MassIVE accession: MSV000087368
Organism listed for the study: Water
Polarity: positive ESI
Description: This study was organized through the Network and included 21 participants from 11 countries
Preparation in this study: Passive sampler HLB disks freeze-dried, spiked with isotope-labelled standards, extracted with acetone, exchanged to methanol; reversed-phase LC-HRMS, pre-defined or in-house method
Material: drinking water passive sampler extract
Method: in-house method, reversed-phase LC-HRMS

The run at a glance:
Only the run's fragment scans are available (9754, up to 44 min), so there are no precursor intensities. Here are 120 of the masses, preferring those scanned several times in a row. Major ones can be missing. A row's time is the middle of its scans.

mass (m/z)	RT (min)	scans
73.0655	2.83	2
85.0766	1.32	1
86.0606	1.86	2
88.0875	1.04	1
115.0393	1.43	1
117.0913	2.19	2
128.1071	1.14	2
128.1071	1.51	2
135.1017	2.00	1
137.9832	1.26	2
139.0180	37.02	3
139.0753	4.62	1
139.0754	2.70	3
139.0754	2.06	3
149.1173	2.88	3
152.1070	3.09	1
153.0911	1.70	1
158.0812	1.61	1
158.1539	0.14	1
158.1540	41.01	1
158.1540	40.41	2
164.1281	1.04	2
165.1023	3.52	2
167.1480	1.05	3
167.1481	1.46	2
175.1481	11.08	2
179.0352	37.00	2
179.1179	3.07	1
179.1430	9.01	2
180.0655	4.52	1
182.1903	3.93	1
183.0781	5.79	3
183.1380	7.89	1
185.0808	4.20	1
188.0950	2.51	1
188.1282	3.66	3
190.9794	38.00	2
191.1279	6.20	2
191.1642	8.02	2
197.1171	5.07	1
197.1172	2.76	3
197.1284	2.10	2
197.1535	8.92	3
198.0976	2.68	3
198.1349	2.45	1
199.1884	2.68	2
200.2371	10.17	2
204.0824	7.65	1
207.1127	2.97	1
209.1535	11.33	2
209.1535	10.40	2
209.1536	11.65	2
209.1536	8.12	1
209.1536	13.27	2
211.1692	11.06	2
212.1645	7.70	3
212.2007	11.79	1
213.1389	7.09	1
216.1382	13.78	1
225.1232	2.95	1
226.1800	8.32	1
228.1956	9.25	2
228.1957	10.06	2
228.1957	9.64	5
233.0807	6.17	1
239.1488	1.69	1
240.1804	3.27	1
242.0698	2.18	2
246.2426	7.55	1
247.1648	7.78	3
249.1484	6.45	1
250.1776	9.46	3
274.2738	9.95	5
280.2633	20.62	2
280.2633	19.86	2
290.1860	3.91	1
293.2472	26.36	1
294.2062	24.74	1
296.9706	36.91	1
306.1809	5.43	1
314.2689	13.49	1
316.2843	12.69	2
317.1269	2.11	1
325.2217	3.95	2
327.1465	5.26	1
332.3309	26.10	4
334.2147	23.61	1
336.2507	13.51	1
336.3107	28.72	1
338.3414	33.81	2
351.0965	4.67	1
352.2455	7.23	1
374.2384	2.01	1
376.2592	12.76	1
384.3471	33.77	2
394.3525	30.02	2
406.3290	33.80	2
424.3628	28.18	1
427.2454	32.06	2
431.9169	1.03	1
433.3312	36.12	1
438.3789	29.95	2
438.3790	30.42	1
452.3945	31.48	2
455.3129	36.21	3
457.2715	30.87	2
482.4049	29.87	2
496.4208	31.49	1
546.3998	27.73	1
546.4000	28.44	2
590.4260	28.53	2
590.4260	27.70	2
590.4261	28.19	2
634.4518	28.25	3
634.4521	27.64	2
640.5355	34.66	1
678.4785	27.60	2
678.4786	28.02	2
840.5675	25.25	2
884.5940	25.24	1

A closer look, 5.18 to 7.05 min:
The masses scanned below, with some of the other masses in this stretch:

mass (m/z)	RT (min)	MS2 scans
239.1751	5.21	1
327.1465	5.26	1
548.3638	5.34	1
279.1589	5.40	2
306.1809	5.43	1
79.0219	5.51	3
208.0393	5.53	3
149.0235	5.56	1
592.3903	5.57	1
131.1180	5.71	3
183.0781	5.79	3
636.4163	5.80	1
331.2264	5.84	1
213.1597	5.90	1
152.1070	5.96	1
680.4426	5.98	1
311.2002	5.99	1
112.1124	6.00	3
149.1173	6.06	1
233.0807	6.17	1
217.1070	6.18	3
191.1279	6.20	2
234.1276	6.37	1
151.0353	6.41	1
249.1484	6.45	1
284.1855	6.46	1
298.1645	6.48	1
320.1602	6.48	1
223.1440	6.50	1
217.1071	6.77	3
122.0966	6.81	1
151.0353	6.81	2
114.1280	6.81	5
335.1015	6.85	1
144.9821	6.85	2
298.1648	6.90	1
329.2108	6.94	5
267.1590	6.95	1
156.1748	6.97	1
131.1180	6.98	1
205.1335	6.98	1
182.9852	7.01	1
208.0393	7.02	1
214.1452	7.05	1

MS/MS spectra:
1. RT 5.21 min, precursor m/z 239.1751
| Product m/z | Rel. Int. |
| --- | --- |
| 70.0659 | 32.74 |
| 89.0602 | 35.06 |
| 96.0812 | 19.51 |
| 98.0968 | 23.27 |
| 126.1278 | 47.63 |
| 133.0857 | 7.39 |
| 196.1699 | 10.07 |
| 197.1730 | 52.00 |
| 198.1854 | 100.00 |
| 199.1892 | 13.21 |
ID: Best ion formula, uncertain: C13H23N2O2+. This spectrum alone may not be enough to confirm it. Confidence 0.82.
Assigned peaks:
70.0659 C4H8N+
96.0812 C6H10N+
98.0968 C6H12N+
126.1278 C8H16N+
196.1699 C12H22NO+

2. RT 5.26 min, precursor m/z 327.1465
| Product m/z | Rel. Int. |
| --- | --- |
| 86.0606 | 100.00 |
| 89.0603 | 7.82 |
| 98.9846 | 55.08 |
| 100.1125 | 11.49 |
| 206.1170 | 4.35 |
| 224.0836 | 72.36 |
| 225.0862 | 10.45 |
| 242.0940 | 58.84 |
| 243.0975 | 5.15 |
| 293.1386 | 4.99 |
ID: Best ion formula, uncertain: C20H20N2NaO+. This ion alone may not settle the call. Confidence 0.63.
Assigned peaks:
86.0606 C4H8NO+
100.1125 C6H14N+
242.0940 C16H13NNa+

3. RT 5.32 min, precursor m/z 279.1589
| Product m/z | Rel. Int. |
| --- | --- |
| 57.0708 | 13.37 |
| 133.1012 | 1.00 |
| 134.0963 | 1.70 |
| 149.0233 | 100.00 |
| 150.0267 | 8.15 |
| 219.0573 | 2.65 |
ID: C16H23O4+; most likely C16H22O4 as [M+H]+. No structure assigned. Confidence 1.00. Likely class: Benzene and substituted derivatives.
Assigned peaks:
57.0708 C4H9+
149.0233 C8H5O3+

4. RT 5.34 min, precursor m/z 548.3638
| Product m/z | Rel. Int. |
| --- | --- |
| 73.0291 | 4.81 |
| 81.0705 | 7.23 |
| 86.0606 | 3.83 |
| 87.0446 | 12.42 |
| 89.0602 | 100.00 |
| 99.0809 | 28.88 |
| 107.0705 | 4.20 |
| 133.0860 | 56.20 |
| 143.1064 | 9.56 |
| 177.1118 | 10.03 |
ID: C24H54NO12+; most likely C24H50O12 as [M+NH4]+. No structure assigned. Confidence 0.97. Likely class: Organooxygen compounds.
Assigned peaks:
73.0291 C3H5O2+
81.0705 C6H9+
87.0446 C4H7O2+
89.0602 C4H9O2+
99.0809 C6H11O+
107.0705 C4H11O3+
133.0860 C6H13O3+
143.1064 C8H15O2+
177.1118 C8H17O4+

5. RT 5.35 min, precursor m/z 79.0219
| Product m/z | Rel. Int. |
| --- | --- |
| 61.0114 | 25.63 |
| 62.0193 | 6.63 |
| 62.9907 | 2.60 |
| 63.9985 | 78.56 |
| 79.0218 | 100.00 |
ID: Best ion formula, uncertain: C2H7OS+. Confidence 0.90.
Chance of each structure for C2H6OS [M+H]+:
Dimethyl sulfoxide, C[S+](C)[O-]: 0.21
2-Mercaptoethanol, OCCS: 0.04
none of these: 0.75
Assigned peaks:
61.0114 C2H5S+
79.0218 precursor

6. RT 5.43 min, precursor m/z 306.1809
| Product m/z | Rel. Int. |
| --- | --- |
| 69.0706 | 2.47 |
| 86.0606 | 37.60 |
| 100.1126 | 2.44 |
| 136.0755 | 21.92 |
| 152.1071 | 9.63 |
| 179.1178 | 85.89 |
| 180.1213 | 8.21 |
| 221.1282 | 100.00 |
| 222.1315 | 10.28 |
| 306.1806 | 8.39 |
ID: C16H24N3O3+; most likely C16H23N3O3 as [M+H]+. No structure assigned. Confidence 0.90. Likely class: Diazinanes.
Chance of each structure for C16H23N3O3 [M+H]+:
O=C(CC1COCCN1)Oc1cccc(N2CCNCC2)c1 (in silico): 0.11
O=C(CC1COCCN1)N1CCN(c2ccccc2O)CC1: 0.08
none of these: 0.81
Assigned peaks:
86.0606 C4H8NO+
136.0755 C8H10NO+
152.1071 C9H14NO+
179.1178 C10H15N2O+
221.1282 C12H17N2O2+
306.1806 precursor

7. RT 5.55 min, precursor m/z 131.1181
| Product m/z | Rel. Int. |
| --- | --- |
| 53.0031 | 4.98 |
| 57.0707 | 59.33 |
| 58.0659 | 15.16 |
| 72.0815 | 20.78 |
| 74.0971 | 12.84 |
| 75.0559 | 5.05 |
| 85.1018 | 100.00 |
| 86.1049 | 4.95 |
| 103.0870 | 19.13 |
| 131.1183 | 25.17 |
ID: C6H15N2O+; most likely C6H14N2O as [M+H]+. No structure assigned. Confidence 0.93.
Chance of each structure for C6H14N2O [M+H]+:
N-butyl-N-ethylnitrous amide, CCCCN(CC)N=O: 0.31
none of these: 0.69
Assigned peaks:
53.0031 C3HO+
57.0707 C4H9+
58.0659 C3H8N+
72.0815 C4H10N+
74.0971 C4H12N+
75.0559 C2H7N2O+
103.0870 C4H11N2O+
131.1183 precursor

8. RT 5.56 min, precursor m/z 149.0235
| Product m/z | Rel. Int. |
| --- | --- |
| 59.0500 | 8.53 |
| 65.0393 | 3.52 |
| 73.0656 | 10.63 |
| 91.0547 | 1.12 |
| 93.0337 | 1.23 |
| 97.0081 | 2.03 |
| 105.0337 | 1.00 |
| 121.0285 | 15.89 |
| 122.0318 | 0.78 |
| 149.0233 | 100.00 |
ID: Ion formula C8H5O3+; adduct and structure open.

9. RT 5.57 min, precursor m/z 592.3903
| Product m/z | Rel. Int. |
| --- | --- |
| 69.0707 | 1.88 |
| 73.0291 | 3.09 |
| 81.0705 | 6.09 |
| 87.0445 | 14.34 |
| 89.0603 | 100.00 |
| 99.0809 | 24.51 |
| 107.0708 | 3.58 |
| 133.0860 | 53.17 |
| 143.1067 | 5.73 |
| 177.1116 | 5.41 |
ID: C26H58NO13+; most likely C26H54O13 as [M+NH4]+. No structure assigned. Confidence 0.97. Likely class: Organooxygen compounds.
Assigned peaks:
81.0705 C6H9+
87.0445 C4H7O2+
89.0603 C4H9O2+
99.0809 C6H11O+
133.0860 C6H13O3+
143.1067 C8H15O2+
177.1116 C8H17O4+

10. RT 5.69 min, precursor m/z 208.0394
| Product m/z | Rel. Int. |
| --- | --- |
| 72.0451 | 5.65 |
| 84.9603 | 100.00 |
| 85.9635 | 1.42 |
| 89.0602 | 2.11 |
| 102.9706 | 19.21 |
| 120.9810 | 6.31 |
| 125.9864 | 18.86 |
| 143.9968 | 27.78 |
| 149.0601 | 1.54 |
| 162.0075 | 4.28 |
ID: Probably not a sample metabolite as such: calcium adduct ion, CaC7H10N3O2+. Confidence 0.80.

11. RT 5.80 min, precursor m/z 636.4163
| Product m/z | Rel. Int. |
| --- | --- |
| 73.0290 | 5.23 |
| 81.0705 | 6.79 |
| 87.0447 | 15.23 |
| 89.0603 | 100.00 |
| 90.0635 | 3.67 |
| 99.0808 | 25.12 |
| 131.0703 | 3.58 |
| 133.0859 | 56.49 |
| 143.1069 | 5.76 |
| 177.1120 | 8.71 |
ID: C28H62NO14+; most likely C28H58O14 as [M+NH4]+. No structure assigned. Confidence 0.97.
Assigned peaks:
73.0290 C3H5O2+
81.0705 C6H9+
87.0447 C4H7O2+
89.0603 C4H9O2+
99.0808 C6H11O+
133.0859 C6H13O3+
143.1069 C8H15O2+
177.1120 C8H17O4+

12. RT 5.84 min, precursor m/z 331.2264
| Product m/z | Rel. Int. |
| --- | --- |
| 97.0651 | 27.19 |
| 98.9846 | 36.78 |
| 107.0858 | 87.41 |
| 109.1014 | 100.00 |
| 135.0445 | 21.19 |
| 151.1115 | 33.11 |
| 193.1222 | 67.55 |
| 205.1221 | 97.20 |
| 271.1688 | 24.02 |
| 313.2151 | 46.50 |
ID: Ion formula C21H31O3+; adduct and structure open. Confidence 1.00.
Assigned peaks:
97.0651 C6H9O+
107.0858 C8H11+
109.1014 C8H13+
135.0445 C8H7O2+
151.1115 C10H15O+
193.1222 C12H17O2+
205.1221 C13H17O2+
271.1688 C18H23O2+

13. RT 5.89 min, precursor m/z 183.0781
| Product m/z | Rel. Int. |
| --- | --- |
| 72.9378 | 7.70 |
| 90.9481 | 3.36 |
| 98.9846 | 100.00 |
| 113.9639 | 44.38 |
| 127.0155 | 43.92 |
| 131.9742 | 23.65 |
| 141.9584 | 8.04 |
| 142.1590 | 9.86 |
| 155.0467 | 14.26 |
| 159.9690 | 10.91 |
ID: Triethyl phosphate, CCOP(=O)(OCC)OCC; C6H15O4P, [M+H]+. No standard was run. Confidence 0.97. Likely class: Organic phosphoric acids and derivatives.
Chance of each structure for C6H15O4P [M+H]+:
Triethyl phosphate, CCOP(=O)(OCC)OCC: 0.97
none of these: 0.03
Assigned peaks:
98.9846 H4O4P+
127.0155 C2H8O4P+
155.0467 C4H12O4P+

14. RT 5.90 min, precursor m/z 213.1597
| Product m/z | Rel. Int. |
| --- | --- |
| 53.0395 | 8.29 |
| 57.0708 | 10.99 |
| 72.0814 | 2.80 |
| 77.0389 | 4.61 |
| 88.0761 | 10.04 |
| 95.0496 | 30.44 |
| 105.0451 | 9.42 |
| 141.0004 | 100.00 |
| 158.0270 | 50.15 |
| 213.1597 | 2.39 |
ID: Ion formula C11H21N2O2+; adduct and structure open. This ion alone may not settle the call. Some main peaks are unassigned, so the spectrum may be mixed.

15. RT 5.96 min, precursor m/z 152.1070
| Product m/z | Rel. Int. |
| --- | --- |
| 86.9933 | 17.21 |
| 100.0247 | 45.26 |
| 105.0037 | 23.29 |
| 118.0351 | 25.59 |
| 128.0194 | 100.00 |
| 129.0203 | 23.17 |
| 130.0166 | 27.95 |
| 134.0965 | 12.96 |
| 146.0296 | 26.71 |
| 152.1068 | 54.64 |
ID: Best ion formula, uncertain: C9H14NO+. This spectrum alone may not be enough to confirm it. Some main peaks are unassigned, so the spectrum may be mixed.

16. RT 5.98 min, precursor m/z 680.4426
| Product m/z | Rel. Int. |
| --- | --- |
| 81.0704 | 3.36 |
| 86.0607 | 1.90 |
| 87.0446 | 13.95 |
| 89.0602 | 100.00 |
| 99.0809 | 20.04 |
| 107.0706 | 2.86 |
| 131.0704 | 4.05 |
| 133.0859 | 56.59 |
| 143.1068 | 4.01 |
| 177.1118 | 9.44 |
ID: C30H66NO15+; most likely C30H62O15 as [M+NH4]+. No structure assigned. Confidence 0.86. Likely class: Organooxygen compounds.
Chance of each structure for C30H62O15 [M+NH4]+:
CCOCCOCCOCCOCCOCCOCCOCCOCCOCCOCCOCCOCCOCCOCCO: 0.43
OCCOCCOCCOCCOCCOCCOCCCCOCCOCCOCCOCCOCCOCCOCCO: 0.17
none of these: 0.40
Assigned peaks:
87.0446 C4H7O2+
89.0602 C4H9O2+
99.0809 C6H11O+
131.0704 C6H11O3+
133.0859 C6H13O3+
143.1068 C8H15O2+
177.1118 C8H17O4+

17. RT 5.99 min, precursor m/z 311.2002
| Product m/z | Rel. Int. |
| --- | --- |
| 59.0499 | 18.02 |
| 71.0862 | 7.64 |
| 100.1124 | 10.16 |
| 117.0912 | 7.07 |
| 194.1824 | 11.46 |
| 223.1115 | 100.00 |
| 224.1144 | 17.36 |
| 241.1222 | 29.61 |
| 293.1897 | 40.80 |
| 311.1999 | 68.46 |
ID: [M+H]+ of C21H26O2: Cannabinol, CCCCCc1cc(O)c2c(c1)OC(C)(C)c1ccc(C)cc1-2, or an isomer much like it. Confidence 0.96. Likely class: Benzopyrans.
Chance of each structure for C21H26O2 [M+H]+:
Cannabinol, CCCCCc1cc(O)c2c(c1)OC(C)(C)c1ccc(C)cc1-2: 0.36
Cannabinodiol, C=C(C)c1ccc(C)cc1-c1c(O)cc(CCCCC)cc1O: 0.05
6,6,10-trimethyl-3-pentylbenzo[c]chromen-1-ol, CCCCCc1cc(O)c2c(c1)OC(C)(C)c1cccc(C)c1-2: 0.04
none of these: 0.55
Assigned peaks:
59.0499 C3H7O+
71.0862 C5H11+
117.0912 C6H13O2+
223.1115 C16H15O+
241.1222 C16H17O2+
293.1897 C21H25O+
311.1999 precursor

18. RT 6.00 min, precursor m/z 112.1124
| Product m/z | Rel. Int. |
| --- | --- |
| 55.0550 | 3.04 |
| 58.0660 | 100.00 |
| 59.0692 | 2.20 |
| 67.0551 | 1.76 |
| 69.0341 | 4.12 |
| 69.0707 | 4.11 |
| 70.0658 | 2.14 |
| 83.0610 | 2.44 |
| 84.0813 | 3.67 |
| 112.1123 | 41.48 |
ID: Ion formula C7H14N+; adduct and structure open. Possibly formed in the source. Confidence 0.96.
Assigned peaks:
58.0660 C3H8N+
69.0707 C5H9+
112.1123 precursor

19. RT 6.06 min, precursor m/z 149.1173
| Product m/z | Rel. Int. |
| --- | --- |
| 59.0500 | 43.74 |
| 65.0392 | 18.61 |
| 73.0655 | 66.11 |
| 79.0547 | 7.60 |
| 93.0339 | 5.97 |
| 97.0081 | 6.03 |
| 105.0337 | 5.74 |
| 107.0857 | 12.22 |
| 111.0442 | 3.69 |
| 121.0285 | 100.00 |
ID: Best ion formula, uncertain: C7H17O3+. This spectrum alone may not be enough to confirm it. Confidence 0.84.
Chance of each structure for C7H16O3 [M+H]+:
1-(1-methoxypropan-2-yloxy)propan-2-ol, COCC(C)OCC(C)O: 0.15
none of these: 0.85
Assigned peaks:
59.0500 C3H7O+
65.0392 C5H5+
73.0655 C4H9O+
79.0547 C6H7+

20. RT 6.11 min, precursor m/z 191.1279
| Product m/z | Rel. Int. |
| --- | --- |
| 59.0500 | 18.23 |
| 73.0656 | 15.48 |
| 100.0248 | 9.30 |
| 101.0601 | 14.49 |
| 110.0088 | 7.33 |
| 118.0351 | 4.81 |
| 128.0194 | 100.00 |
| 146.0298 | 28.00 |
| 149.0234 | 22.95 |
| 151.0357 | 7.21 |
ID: Best ion formula, uncertain: C9H19O4+. This spectrum alone may not be enough to confirm it. Some main peaks are unassigned, so the spectrum may be mixed.

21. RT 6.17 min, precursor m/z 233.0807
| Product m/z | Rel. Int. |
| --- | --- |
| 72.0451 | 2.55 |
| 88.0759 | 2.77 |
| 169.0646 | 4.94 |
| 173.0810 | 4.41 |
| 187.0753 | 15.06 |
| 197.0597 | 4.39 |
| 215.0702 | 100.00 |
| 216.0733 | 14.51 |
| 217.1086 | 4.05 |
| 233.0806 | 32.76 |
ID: C13H13O4+; most likely C13H12O4 as [M+H]+. No structure assigned. Confidence 0.97.
Assigned peaks:
169.0646 C12H9O+
187.0753 C12H11O2+
197.0597 C13H9O2+
215.0702 C13H11O3+
233.0806 precursor

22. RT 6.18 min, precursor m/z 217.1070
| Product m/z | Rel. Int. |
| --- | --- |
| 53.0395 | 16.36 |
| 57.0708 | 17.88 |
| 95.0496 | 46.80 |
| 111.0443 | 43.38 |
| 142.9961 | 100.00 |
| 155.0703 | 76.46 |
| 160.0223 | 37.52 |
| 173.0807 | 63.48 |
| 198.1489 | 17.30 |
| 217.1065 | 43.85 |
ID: Best ion formula, uncertain: C10H17O5+. Confidence 0.52.
Assigned peaks:
53.0395 C4H5+
57.0708 C4H9+
95.0496 C6H7O+
111.0443 C6H7O2+
155.0703 C8H11O3+
173.0807 C8H13O4+
217.1065 precursor

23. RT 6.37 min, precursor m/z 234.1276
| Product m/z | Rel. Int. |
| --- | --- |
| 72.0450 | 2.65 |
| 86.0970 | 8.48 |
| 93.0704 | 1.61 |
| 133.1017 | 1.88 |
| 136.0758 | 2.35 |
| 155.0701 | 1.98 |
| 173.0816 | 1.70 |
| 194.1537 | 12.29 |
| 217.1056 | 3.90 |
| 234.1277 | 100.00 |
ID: Fragments with one fitting formula: 133.1017 C10H13+.

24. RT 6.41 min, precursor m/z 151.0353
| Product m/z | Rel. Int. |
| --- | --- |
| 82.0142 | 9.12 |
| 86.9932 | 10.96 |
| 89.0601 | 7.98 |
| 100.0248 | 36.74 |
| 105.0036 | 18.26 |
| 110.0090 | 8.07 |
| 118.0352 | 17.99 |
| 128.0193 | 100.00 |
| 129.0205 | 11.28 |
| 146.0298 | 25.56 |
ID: Probably not a sample metabolite as such: magnesium adduct ion, MgC5H7N2O2+. Confidence 0.79.

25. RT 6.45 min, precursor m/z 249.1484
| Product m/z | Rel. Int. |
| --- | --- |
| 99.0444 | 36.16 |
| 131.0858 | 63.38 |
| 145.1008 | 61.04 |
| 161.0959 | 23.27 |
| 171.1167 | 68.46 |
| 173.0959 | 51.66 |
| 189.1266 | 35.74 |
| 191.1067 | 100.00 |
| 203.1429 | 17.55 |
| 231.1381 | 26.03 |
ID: Ion formula C15H21O3+; adduct and structure open. This ion alone may not settle the call. Confidence 0.98.
Assigned peaks:
99.0444 C5H7O2+
131.0858 C10H11+
145.1008 C11H13+
161.0959 C11H13O+
171.1167 C13H15+
173.0959 C12H13O+
189.1266 C13H17O+
191.1067 C12H15O2+
203.1429 C14H19O+
231.1381 C15H19O2+

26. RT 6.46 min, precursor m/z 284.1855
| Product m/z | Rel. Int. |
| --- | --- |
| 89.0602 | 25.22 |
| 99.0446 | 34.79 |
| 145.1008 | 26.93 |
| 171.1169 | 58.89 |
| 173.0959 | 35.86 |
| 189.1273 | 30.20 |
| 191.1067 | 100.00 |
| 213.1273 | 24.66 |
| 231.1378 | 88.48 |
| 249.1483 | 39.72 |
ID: C15H26NO4+; most likely C15H22O4 as [M+NH4]+. No structure assigned. Confidence 0.98.
Assigned peaks:
99.0446 C5H7O2+
145.1008 C11H13+
171.1169 C13H15+
173.0959 C12H13O+
189.1273 C13H17O+
191.1067 C12H15O2+
213.1273 C15H17O+
231.1378 C15H19O2+
249.1483 C15H21O3+

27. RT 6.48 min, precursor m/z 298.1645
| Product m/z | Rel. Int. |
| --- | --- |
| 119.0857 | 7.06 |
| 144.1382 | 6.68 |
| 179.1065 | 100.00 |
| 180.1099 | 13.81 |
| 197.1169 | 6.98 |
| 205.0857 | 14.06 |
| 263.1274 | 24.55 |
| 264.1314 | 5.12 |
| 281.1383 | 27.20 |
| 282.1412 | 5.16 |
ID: Ion formula C15H24NO5+; adduct and structure open. Confidence 1.00.
Assigned peaks:
119.0857 C9H11+
179.1065 C11H15O2+
197.1169 C11H17O3+
205.0857 C12H13O3+
263.1274 C15H19O4+
281.1383 C15H21O5+

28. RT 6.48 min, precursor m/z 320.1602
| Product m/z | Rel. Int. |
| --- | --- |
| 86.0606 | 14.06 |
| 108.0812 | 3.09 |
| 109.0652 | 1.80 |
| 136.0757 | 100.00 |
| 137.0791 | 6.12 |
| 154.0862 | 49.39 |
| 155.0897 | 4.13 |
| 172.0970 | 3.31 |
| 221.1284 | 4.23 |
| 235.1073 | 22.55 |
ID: Ion C16H22N3O4+; neutral C16H21N3O4, RDBE 8; structure open.
Assigned peaks:
86.0606 C4H8NO+
136.0757 C8H10NO+
154.0862 C8H12NO2+
221.1284 C12H17N2O2+
235.1073 C12H15N2O3+

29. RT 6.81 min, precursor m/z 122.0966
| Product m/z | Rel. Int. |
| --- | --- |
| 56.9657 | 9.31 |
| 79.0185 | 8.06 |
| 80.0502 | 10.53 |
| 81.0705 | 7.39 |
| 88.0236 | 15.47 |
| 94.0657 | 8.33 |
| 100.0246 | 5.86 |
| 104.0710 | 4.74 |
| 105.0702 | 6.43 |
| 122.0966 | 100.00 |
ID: Best ion formula, uncertain: C8H12N+. This spectrum alone may not be enough to confirm it.

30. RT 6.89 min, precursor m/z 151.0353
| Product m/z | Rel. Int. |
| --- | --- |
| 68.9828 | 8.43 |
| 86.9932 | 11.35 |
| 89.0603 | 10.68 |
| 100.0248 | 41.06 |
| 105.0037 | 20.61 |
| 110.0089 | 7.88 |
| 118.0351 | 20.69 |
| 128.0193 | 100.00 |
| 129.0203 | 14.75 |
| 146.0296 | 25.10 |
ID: Probably not a sample metabolite as such: magnesium adduct ion, MgC5H7N2O2+. Confidence 0.79.

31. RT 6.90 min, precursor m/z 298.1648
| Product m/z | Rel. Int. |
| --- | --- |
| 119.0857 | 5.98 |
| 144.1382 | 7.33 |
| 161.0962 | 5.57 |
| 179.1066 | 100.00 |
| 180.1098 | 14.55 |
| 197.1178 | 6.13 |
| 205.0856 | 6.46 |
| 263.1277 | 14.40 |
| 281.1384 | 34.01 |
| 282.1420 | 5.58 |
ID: Ion formula C15H24NO5+; adduct and structure open. Confidence 1.00.
Assigned peaks:
119.0857 C9H11+
161.0962 C11H13O+
179.1066 C11H15O2+
197.1178 C11H17O3+
205.0856 C12H13O3+
263.1277 C15H19O4+
281.1384 C15H21O5+

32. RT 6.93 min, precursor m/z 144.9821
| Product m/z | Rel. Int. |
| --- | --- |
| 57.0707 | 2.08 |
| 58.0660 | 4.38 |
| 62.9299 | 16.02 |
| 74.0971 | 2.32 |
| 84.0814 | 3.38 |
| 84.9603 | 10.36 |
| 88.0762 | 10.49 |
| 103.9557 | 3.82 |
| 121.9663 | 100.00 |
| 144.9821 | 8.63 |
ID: Probably not a sample metabolite as such: iron adduct ion, FeC3H7NO2+. Confidence 0.97.

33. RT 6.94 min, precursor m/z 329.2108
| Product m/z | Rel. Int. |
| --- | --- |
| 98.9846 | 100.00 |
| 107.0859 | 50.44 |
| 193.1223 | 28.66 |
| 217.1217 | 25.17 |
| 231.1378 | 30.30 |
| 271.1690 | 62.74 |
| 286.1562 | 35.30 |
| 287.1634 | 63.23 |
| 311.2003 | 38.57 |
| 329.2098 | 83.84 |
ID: C21H29O3+; most likely C21H28O3 as [M+H]+. No structure assigned. Confidence 0.82. Likely class: Benzopyrans.
Chance of each structure for C21H28O3 [M+H]+:
CCCCCc1cc(O)c2c(c1)OC(C)(C)C1=C2C(=O)C(C)CC1: 0.08
CCCCCc1cc(O)c2c(c1)OC(C)(C)C1=C2CC(C)CC1=O: 0.08
none of these: 0.84
Assigned peaks:
107.0859 C8H11+
193.1223 C12H17O2+
217.1217 C14H17O2+
231.1378 C15H19O2+
271.1690 C18H23O2+
286.1562 C18H22O3+•
287.1634 C18H23O3+
311.2003 C21H27O2+
329.2098 precursor

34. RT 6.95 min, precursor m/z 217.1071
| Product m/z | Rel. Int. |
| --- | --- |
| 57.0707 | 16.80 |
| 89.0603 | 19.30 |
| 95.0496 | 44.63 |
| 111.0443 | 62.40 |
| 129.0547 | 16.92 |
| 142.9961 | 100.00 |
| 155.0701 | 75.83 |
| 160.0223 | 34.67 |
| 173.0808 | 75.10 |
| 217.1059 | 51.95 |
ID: Best ion formula, uncertain: C10H17O5+. Confidence 0.52.
Assigned peaks:
57.0707 C4H9+
89.0603 C4H9O2+
95.0496 C6H7O+
111.0443 C6H7O2+
129.0547 C6H9O3+
155.0701 C8H11O3+
173.0808 C8H13O4+
217.1059 precursor

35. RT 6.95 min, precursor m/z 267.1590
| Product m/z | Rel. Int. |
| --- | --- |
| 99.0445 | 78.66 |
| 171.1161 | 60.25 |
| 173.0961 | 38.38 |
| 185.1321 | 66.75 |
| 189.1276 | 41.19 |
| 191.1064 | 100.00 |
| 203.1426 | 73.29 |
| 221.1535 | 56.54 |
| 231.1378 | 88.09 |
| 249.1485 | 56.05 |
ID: Ion formula C15H23O4+; adduct and structure open. This ion alone may not settle the call. Confidence 0.93.
Assigned peaks:
99.0445 C5H7O2+
171.1161 C13H15+
173.0961 C12H13O+
185.1321 C14H17+
189.1276 C13H17O+
191.1064 C12H15O2+
203.1426 C14H19O+
221.1535 C14H21O2+
231.1378 C15H19O2+
249.1485 C15H21O3+

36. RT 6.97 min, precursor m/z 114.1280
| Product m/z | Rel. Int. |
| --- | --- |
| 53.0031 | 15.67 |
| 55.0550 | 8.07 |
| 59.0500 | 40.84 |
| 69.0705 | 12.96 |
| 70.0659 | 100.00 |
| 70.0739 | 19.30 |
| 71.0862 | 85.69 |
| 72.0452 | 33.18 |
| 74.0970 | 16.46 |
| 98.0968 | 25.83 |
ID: Best ion formula, uncertain: C7H16N+. Confidence 0.67.
Assigned peaks:
55.0550 C4H7+
69.0705 C5H9+
70.0659 C4H8N+
71.0862 C5H11+
74.0970 C4H12N+
98.0968 C6H12N+

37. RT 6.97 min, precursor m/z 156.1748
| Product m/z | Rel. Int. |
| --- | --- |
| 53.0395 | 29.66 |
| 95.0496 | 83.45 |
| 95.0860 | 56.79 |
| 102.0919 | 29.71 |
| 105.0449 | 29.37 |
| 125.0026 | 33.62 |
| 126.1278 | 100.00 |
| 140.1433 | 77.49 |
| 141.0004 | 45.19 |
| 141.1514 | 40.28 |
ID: Ion formula C10H22N+; adduct and structure open. Some main peaks are unassigned, so the spectrum may be mixed.

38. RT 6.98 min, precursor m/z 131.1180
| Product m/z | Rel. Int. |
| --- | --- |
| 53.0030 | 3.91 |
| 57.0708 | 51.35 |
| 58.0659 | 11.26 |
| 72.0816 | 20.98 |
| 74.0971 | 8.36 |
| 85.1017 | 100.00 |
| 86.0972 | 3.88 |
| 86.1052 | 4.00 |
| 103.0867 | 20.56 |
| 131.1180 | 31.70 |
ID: C6H15N2O+; most likely C6H14N2O as [M+H]+. No structure assigned. Confidence 0.93.
Chance of each structure for C6H14N2O [M+H]+:
N-butyl-N-ethylnitrous amide, CCCCN(CC)N=O: 0.31
none of these: 0.69
Assigned peaks:
57.0708 C4H9+
58.0659 C3H8N+
72.0816 C4H10N+
74.0971 C4H12N+
103.0867 C4H11N2O+
131.1180 precursor

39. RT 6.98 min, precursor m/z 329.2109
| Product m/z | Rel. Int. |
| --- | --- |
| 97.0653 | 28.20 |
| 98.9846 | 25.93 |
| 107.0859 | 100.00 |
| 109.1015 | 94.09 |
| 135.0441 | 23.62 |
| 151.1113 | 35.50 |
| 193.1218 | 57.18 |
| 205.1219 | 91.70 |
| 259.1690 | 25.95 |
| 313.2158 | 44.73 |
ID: C21H29O3+; most likely C21H28O3 as [M+H]+. No structure assigned. Confidence 0.75.
Assigned peaks:
97.0653 C6H9O+
107.0859 C8H11+
109.1015 C8H13+
135.0441 C8H7O2+
151.1113 C10H15O+
193.1218 C12H17O2+
205.1219 C13H17O2+
259.1690 C17H23O2+

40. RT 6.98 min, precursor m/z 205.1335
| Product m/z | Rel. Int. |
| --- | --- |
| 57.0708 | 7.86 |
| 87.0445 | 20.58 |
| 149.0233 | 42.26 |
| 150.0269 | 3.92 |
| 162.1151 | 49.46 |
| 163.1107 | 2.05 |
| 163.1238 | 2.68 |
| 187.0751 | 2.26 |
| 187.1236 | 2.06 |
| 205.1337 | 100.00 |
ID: Ion formula C12H17N2O+; adduct and structure open.

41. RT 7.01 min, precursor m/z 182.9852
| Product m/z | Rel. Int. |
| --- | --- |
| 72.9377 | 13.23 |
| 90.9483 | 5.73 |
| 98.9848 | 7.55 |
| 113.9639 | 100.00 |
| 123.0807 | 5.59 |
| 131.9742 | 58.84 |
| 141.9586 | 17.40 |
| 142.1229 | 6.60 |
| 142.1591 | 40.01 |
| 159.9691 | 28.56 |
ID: No confident match or formula.

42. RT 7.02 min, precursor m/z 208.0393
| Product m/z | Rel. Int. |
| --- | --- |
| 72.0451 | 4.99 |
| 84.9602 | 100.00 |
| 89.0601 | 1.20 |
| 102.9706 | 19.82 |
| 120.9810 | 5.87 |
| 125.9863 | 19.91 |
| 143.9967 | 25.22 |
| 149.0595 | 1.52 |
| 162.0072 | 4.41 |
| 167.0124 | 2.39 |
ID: Probably not a sample metabolite as such: calcium adduct ion, CaC7H10N3O2+. Confidence 0.80.

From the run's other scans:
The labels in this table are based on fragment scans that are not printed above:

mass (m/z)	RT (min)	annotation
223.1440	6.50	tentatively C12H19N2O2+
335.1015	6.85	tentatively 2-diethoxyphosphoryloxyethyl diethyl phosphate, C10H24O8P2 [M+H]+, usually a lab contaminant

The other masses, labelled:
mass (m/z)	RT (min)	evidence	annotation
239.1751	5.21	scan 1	tentatively C13H23N2O2+
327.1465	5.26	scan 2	tentatively C20H20N2NaO+
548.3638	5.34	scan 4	probably C24H50O12 [M+NH4]+
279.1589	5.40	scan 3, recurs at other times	probably C16H22O4 [M+H]+ (perhaps background, or a peak's tail)
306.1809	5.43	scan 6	probably C16H23N3O3 [M+H]+
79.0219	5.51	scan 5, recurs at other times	tentatively C2H7OS+ (perhaps background, or a peak's tail)
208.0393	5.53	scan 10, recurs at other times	probably a calcium adduct ion (perhaps background, or a peak's tail)
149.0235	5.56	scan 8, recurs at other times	probably C8H5O3+ (perhaps background, or a peak's tail)
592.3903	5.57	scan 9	probably C26H54O13 [M+NH4]+
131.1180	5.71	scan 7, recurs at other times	probably C6H14N2O [M+H]+ (perhaps background, or a peak's tail)
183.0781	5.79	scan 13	Triethyl phosphate, C6H15O4P [M+H]+, usually a lab contaminant
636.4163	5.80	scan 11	probably C28H58O14 [M+NH4]+
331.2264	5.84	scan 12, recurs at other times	C21H31O3+ (perhaps background, or a peak's tail)
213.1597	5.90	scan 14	probably C11H21N2O2+ (the spectrum may be mixed)
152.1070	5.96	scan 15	tentatively C9H14NO+ (the spectrum may be mixed)
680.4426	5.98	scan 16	probably C30H62O15 [M+NH4]+
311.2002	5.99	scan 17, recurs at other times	Cannabinol or an isomer, C21H26O2 [M+H]+ (perhaps background, or a peak's tail)
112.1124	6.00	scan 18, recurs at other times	probably C7H14N+ (perhaps background, or a peak's tail)
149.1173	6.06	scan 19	tentatively C7H17O3+
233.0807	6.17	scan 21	probably C13H12O4 [M+H]+
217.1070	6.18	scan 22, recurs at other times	tentatively C10H17O5+ (perhaps background, or a peak's tail)
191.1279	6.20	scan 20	tentatively C9H19O4+ (the spectrum may be mixed)
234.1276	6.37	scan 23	unknown
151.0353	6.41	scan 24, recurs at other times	probably a magnesium adduct ion (perhaps background, or a peak's tail)
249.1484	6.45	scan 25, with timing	probably [M+H-H2O]+ of the molecule that gives 284.1855 (C15H22O4)
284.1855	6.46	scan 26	probably C15H22O4 [M+NH4]+
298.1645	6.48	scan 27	C15H24NO5+
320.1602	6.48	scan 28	C16H22N3O4+
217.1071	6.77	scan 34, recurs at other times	tentatively C10H17O5+ (perhaps background, or a peak's tail)
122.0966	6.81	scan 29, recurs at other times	tentatively C8H12N+ (perhaps background, or a peak's tail)
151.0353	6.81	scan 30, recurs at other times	probably a magnesium adduct ion (perhaps background, or a peak's tail)
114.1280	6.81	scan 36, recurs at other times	tentatively C7H16N+ (perhaps background, or a peak's tail)
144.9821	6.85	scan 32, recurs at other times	probably an iron adduct ion (perhaps background, or a peak's tail)
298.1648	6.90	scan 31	C15H24NO5+
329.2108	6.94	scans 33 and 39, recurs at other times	probably C21H28O3 [M+H]+ (perhaps background, or a peak's tail)
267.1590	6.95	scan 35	probably C15H23O4+
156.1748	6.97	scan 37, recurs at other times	probably C10H22N+ (the spectrum may be mixed) (perhaps background, or a peak's tail)
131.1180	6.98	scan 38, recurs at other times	probably C6H14N2O [M+H]+ (perhaps background, or a peak's tail)
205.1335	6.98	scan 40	probably C12H17N2O+
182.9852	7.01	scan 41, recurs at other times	unknown (perhaps background, or a peak's tail)
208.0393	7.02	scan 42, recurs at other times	probably a calcium adduct ion (perhaps background, or a peak's tail)
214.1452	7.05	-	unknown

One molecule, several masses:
- At 6.46 min, 2 masses probably come from one molecule, C15H22O4: 284.1855 [M+NH4]+ and 249.1484 [M+H-H2O]+.